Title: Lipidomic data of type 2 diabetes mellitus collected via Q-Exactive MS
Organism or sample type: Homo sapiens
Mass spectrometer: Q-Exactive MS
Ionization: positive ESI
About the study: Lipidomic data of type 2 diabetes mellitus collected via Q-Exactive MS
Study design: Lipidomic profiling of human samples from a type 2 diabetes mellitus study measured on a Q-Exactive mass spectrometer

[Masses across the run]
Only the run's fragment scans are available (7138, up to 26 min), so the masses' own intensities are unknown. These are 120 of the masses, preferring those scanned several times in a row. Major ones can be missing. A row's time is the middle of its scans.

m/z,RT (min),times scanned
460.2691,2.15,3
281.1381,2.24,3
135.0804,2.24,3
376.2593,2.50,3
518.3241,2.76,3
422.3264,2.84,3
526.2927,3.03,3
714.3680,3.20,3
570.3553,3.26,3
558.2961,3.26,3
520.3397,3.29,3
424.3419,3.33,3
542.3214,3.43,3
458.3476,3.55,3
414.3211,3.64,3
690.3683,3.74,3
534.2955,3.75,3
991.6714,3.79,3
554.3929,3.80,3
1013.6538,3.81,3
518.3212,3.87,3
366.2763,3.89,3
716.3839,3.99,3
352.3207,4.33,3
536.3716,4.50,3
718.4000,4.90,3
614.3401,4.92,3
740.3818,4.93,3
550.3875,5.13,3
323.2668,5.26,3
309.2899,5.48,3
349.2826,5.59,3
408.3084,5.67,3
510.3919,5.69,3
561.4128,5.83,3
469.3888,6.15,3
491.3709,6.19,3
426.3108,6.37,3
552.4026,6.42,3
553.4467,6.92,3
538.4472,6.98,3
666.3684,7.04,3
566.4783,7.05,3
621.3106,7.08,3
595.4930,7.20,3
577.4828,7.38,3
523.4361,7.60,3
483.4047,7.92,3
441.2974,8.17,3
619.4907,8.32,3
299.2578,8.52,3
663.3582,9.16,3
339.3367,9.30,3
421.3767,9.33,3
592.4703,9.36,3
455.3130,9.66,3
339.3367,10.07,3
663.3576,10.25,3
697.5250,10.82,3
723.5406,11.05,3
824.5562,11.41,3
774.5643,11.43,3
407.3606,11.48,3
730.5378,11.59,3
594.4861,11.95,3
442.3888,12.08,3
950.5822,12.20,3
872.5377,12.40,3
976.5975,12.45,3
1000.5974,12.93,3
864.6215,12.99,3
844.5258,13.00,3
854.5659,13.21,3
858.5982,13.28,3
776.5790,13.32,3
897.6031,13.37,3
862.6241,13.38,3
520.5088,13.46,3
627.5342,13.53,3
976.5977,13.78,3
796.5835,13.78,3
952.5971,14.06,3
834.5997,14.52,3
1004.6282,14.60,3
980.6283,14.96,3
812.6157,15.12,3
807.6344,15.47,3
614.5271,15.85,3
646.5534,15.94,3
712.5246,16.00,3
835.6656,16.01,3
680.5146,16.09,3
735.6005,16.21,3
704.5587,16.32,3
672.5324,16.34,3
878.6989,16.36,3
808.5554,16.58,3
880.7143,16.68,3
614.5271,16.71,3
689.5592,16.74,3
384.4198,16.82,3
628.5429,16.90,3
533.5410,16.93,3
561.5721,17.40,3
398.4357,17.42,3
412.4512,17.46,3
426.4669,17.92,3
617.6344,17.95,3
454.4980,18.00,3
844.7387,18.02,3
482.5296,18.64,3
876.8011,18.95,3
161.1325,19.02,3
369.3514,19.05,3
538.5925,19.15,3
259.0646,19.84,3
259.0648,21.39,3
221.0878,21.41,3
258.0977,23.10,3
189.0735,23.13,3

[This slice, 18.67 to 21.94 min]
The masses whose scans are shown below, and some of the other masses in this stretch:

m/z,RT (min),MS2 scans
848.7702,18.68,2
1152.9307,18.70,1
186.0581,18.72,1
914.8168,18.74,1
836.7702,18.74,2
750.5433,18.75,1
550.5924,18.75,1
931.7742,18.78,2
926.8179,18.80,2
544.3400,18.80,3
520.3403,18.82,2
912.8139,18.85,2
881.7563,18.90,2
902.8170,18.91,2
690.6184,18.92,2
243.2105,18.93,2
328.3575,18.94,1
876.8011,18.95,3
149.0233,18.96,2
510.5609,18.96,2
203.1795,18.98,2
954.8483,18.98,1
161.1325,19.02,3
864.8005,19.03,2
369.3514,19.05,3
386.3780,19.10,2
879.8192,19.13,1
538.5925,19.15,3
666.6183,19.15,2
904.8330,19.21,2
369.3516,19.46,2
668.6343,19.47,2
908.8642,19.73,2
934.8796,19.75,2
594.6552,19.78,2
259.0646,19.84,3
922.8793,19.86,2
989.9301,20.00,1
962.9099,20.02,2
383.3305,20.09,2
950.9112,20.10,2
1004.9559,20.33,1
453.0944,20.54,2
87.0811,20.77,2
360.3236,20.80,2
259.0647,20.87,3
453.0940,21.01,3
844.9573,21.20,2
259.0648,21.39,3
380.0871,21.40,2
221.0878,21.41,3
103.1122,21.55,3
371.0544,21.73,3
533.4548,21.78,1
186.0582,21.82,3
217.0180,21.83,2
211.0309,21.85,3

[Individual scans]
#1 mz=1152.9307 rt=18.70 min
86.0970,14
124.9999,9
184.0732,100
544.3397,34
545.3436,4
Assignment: Tentative composition C71H127NO8P+.
Peaks: 184.0732 C5H15NO4P+ | 124.9999 C2H6O4P+ | 86.0970 C5H12N+

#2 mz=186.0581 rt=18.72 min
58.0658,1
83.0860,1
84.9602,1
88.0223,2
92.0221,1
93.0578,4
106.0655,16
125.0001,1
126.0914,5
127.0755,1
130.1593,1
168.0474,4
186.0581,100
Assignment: Tentative composition C8H12NO2S+. (p = 0.62).
Peaks: 186.0581 C8H12NO2S+ (precursor) | 168.0474 C8H10NOS+ | 127.0755 C7H11O2+ | 126.0914 C7H12NO+ | 106.0655 C7H8N+ | 93.0578 C6H7N+• | 88.0223 C3H6NS+ | 83.0860 C6H11+

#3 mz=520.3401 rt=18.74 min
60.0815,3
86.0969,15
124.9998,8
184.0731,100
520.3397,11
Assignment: Likely the lipid LPC 18:2 (C26H50NO7P, [M+H]+). (p = 0.84).
Peaks: 520.3397 C26H51NO7P+ (precursor) | 184.0731 C5H15NO4P+ | 124.9998 C2H6O4P+ | 86.0969 C5H12N+

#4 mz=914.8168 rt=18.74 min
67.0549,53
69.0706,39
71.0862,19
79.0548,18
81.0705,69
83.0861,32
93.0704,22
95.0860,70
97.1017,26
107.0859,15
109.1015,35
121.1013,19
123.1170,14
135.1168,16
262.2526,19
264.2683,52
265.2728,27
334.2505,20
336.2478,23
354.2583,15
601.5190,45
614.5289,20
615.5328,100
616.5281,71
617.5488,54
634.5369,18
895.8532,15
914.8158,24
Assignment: [M+NH4]+ of TG 55:4, C58H104O6 (rule-based lipid annotation). Only the total of carbons and double bonds is known.
Peaks: 914.8158 C58H108NO6+ (precursor) | 614.5289 C40H70O4+• | 601.5190 C39H69O4+ | 334.2505 C21H34O3+• | 135.1168 C10H15+ | 123.1170 C9H15+ | 121.1013 C9H13+ | 109.1015 C8H13+ | 107.0859 C8H11+ | 97.1017 C7H13+ | 95.0860 C7H11+ | 93.0704 C7H9+ | 83.0861 C6H11+ | 81.0705 C6H9+ | 79.0548 C6H7+ | 71.0862 C5H11+ | 69.0706 C5H9+ | 67.0549 C5H7+

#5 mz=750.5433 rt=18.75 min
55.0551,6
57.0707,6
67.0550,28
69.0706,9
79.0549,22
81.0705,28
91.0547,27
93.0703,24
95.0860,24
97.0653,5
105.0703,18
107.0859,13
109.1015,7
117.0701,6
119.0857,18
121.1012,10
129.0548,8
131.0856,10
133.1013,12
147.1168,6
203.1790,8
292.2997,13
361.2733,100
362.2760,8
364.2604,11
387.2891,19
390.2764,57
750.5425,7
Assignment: The ion is C43H77NO7P+. (p = 0.96). Class: Glycerophospholipids.
Peaks: 750.5425 C43H77NO7P+ (precursor) | 390.2764 C24H38O4+• | 147.1168 C11H15+ | 133.1013 C10H13+ | 131.0856 C10H11+ | 129.0548 C6H9O3+ | 121.1012 C9H13+ | 119.0857 C9H11+ | 117.0701 C9H9+ | 109.1015 C8H13+ | 107.0859 C8H11+ | 105.0703 C8H9+ | 97.0653 C6H9O+ | 95.0860 C7H11+ | 93.0703 C7H9+ | 91.0547 C7H7+ | 81.0705 C6H9+ | 79.0549 C6H7+ | 69.0706 C5H9+ | 67.0550 C5H7+ | 57.0707 C4H9+ | 55.0551 C4H7+

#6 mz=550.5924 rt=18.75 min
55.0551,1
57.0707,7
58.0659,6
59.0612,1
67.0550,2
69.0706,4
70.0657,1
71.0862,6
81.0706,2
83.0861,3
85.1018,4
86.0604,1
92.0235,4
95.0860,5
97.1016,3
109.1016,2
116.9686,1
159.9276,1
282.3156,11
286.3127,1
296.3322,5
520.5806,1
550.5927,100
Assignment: The ion is C37H76NO+. (p = 0.92).
Peaks: 550.5927 C37H76NO+ (precursor) | 296.3322 C20H42N+ | 282.3156 C19H40N+ | 109.1016 C8H13+ | 97.1016 C7H13+ | 95.0860 C7H11+ | 86.0604 C4H8NO+ | 85.1018 C6H13+ | 83.0861 C6H11+ | 81.0706 C6H9+ | 71.0862 C5H11+ | 70.0657 C4H8N+ | 69.0706 C5H9+ | 67.0550 C5H7+ | 58.0659 C3H8N+ | 57.0707 C4H9+ | 55.0551 C4H7+

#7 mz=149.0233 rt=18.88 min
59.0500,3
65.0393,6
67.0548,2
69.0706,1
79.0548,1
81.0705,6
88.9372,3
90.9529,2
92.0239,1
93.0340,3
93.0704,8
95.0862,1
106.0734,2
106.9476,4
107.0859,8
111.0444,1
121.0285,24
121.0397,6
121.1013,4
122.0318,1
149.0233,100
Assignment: The ion is C8H5O3+. May be an in-source fragment.

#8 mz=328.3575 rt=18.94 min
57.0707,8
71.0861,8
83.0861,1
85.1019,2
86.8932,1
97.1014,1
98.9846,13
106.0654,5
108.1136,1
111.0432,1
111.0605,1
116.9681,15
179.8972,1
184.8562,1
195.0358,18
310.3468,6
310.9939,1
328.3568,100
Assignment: Tentative composition C21H46NO+. May be an in-source fragment.

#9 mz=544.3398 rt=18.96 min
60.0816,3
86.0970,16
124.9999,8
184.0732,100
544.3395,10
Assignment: Likely formula C28H50NO7P ([M+H]+, ion C28H51NO7P+). (p = 0.97). Class: Glycerophospholipids.
Peaks: 544.3395 C28H51NO7P+ (precursor) | 184.0732 C5H15NO4P+ | 124.9999 C2H6O4P+ | 86.0970 C5H12N+

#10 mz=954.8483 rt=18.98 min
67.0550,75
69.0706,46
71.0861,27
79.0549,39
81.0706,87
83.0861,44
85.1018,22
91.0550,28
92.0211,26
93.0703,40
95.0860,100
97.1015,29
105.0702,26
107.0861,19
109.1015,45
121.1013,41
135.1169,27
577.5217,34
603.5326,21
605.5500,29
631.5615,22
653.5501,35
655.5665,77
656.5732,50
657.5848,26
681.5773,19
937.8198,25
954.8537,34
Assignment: Lipid: TG 58:5 (C61H108O6, [M+NH4]+).
Peaks: 954.8537 C61H112NO6+ (precursor) | 657.5848 C43H77O4+ | 655.5665 C43H75O4+ | 653.5501 C43H73O4+ | 577.5217 C37H69O4+ | 135.1169 C10H15+ | 121.1013 C9H13+ | 109.1015 C8H13+ | 107.0861 C8H11+ | 105.0702 C8H9+ | 97.1015 C7H13+ | 95.0860 C7H11+ | 93.0703 C7H9+ | 91.0550 C7H7+ | 85.1018 C6H13+ | 83.0861 C6H11+ | 81.0706 C6H9+ | 79.0549 C6H7+ | 71.0861 C5H11+ | 69.0706 C5H9+ | 67.0550 C5H7+

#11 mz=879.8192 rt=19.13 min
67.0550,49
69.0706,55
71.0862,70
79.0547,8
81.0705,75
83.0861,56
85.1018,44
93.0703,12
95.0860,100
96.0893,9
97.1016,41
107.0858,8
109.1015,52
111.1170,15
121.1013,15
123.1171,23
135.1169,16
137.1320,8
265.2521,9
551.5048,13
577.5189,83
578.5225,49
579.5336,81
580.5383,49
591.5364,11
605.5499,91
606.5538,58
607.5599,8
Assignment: Tentative composition C55H108NO6+.

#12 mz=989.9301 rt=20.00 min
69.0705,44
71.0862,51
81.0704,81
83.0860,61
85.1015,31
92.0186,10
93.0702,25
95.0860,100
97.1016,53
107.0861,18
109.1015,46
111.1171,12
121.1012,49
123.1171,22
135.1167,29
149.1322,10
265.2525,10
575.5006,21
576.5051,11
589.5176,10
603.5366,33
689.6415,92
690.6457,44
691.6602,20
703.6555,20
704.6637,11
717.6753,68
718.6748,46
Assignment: The ion is C63H122NO6+. (p = 0.97) Class: Glycerolipids. What was isolated is the M+1 isotope of that ion.

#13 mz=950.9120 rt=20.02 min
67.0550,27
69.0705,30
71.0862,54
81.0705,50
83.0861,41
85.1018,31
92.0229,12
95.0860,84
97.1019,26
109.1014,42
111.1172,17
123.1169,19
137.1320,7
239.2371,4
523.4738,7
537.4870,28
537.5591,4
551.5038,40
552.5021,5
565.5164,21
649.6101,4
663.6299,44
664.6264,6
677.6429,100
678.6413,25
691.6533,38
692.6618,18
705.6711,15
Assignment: The ion is C60H120NO6+. (p = 0.98). Class: Glycerolipids.
Peaks: 678.6413 C43H84NO4+ | 664.6264 C42H82NO4+ | 663.6299 C43H83O4+ | 552.5021 C34H66NO4+ | 551.5038 C35H67O4+ | 523.4738 C33H63O4+ | 137.1320 C10H17+ | 123.1169 C9H15+ | 111.1172 C8H15+ | 109.1014 C8H13+ | 97.1019 C7H13+ | 95.0860 C7H11+ | 85.1018 C6H13+ | 83.0861 C6H11+ | 81.0705 C6H9+ | 71.0862 C5H11+ | 69.0705 C5H9+ | 67.0550 C5H7+

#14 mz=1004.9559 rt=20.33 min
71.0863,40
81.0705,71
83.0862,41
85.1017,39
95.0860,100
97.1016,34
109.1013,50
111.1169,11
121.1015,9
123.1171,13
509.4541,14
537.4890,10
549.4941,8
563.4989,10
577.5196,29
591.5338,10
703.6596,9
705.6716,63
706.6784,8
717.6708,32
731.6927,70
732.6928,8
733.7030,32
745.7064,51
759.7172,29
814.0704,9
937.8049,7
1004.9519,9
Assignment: Tentative composition C64H126NO6+.
Peaks: 1004.9519 C64H126NO6+ (precursor) | 731.6927 C48H91O4+ | 703.6596 C46H87O4+ | 577.5196 C37H69O4+ | 123.1171 C9H15+ | 121.1015 C9H13+ | 111.1169 C8H15+ | 109.1013 C8H13+ | 97.1016 C7H13+ | 95.0860 C7H11+ | 85.1017 C6H13+ | 83.0862 C6H11+ | 81.0705 C6H9+ | 71.0863 C5H11+

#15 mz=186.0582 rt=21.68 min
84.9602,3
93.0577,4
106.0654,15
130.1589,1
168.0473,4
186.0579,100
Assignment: Tentative composition C8H12NO2S+. (p = 0.62).
Peaks: 186.0579 C8H12NO2S+ (precursor) | 106.0654 C7H8N+ | 93.0577 C6H7N+•

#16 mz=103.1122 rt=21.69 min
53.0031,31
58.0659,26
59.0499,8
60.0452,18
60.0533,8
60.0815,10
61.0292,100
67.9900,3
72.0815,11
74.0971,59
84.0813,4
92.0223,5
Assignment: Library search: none. No formula scored well. Fragments with one fitting formula: 74.0971 C4H12N+, 72.0815 C4H10N+, 60.0815 C3H10N+.

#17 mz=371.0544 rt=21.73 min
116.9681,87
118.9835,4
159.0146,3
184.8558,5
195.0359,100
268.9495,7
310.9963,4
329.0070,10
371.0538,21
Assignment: Reads as metal adduct ion. (p = 0.78)

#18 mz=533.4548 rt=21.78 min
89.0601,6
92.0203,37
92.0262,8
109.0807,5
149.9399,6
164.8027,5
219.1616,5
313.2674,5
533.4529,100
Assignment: The ion is C32H62NaO4+. This ion alone may not settle the call.

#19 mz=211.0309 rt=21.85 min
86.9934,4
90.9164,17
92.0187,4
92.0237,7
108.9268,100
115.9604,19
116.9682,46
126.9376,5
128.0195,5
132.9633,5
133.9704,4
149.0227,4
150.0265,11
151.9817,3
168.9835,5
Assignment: Reads as inorganic or metal-containing ion. (p = 0.80)

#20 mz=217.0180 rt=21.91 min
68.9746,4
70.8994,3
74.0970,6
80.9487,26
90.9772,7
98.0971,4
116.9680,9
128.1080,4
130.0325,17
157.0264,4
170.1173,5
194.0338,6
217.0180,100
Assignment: Reads as inorganic or metal-containing ion. A better scan would help confirm this. (p = 0.78)

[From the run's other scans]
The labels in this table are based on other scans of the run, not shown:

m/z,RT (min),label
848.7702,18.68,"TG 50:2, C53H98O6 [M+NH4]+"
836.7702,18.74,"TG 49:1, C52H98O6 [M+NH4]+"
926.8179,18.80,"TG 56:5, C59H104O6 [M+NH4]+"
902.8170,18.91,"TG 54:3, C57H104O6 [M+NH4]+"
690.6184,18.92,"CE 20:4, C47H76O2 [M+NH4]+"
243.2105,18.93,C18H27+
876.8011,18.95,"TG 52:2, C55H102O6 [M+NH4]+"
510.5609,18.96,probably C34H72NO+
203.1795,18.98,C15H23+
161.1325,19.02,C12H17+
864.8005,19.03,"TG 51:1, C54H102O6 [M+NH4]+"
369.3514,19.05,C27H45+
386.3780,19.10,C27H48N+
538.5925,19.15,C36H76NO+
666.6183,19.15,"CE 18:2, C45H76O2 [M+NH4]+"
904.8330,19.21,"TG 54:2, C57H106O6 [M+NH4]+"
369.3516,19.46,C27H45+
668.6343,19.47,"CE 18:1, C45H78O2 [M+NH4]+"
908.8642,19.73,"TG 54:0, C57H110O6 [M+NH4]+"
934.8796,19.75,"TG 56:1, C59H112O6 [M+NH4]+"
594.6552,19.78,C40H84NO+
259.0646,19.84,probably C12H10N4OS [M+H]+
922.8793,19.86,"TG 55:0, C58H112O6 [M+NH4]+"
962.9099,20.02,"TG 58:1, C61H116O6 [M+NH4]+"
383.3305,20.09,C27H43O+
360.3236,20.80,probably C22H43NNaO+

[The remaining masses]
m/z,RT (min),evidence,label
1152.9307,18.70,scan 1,tentatively C71H127NO8P+
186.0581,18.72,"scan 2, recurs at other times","tentatively C8H12NO2S+ (perhaps background, or a peak's tail)"
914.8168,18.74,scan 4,"TG 55:4, C58H104O6 [M+NH4]+"
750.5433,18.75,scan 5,C43H77NO7P+
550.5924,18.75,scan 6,C37H76NO+
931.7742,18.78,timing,probably [M+Na]+ of the molecule that gives 926.8179 (TG 56:5)
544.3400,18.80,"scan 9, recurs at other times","probably C28H50NO7P [M+H]+ (perhaps background, or a peak's tail)"
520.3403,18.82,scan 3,"likely LPC 18:2, C26H50NO7P [M+H]+"
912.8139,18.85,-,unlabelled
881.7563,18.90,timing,probably [M+Na]+ of the molecule that gives 876.8011 (TG 52:2)
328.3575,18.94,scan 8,tentatively C21H46NO+
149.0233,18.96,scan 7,probably C8H5O3+
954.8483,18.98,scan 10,"TG 58:5, C61H108O6 [M+NH4]+"
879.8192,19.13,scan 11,perhaps an isotope peak of C55H108NO6+
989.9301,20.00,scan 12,perhaps an isotope peak of C63H122NO6+
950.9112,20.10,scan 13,C60H120NO6+
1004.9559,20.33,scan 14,tentatively C64H126NO6+
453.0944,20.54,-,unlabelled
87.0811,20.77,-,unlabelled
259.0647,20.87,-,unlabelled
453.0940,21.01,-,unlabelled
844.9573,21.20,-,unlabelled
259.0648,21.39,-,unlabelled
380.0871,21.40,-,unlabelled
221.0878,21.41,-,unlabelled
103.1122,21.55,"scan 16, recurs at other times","unlabelled (perhaps background, or a peak's tail)"
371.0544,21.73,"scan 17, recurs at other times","probably a metal adduct ion (perhaps background, or a peak's tail)"
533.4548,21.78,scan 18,probably C32H62NaO4+
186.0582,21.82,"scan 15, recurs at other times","tentatively C8H12NO2S+ (perhaps background, or a peak's tail)"
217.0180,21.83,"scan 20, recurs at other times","probably an inorganic or metal-containing ion (perhaps background, or a peak's tail)"
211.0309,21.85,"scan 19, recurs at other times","probably an inorganic or metal-containing ion (perhaps background, or a peak's tail)"

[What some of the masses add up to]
- At 18.80 min, 2 masses probably come from one molecule, TG 56:5 (C59H104O6): 926.8179 [M+NH4]+ and 931.7742 [M+Na]+.
- At 18.95 min, 2 masses probably come from one molecule, TG 52:2 (C55H102O6): 876.8011 [M+NH4]+ and 881.7563 [M+Na]+.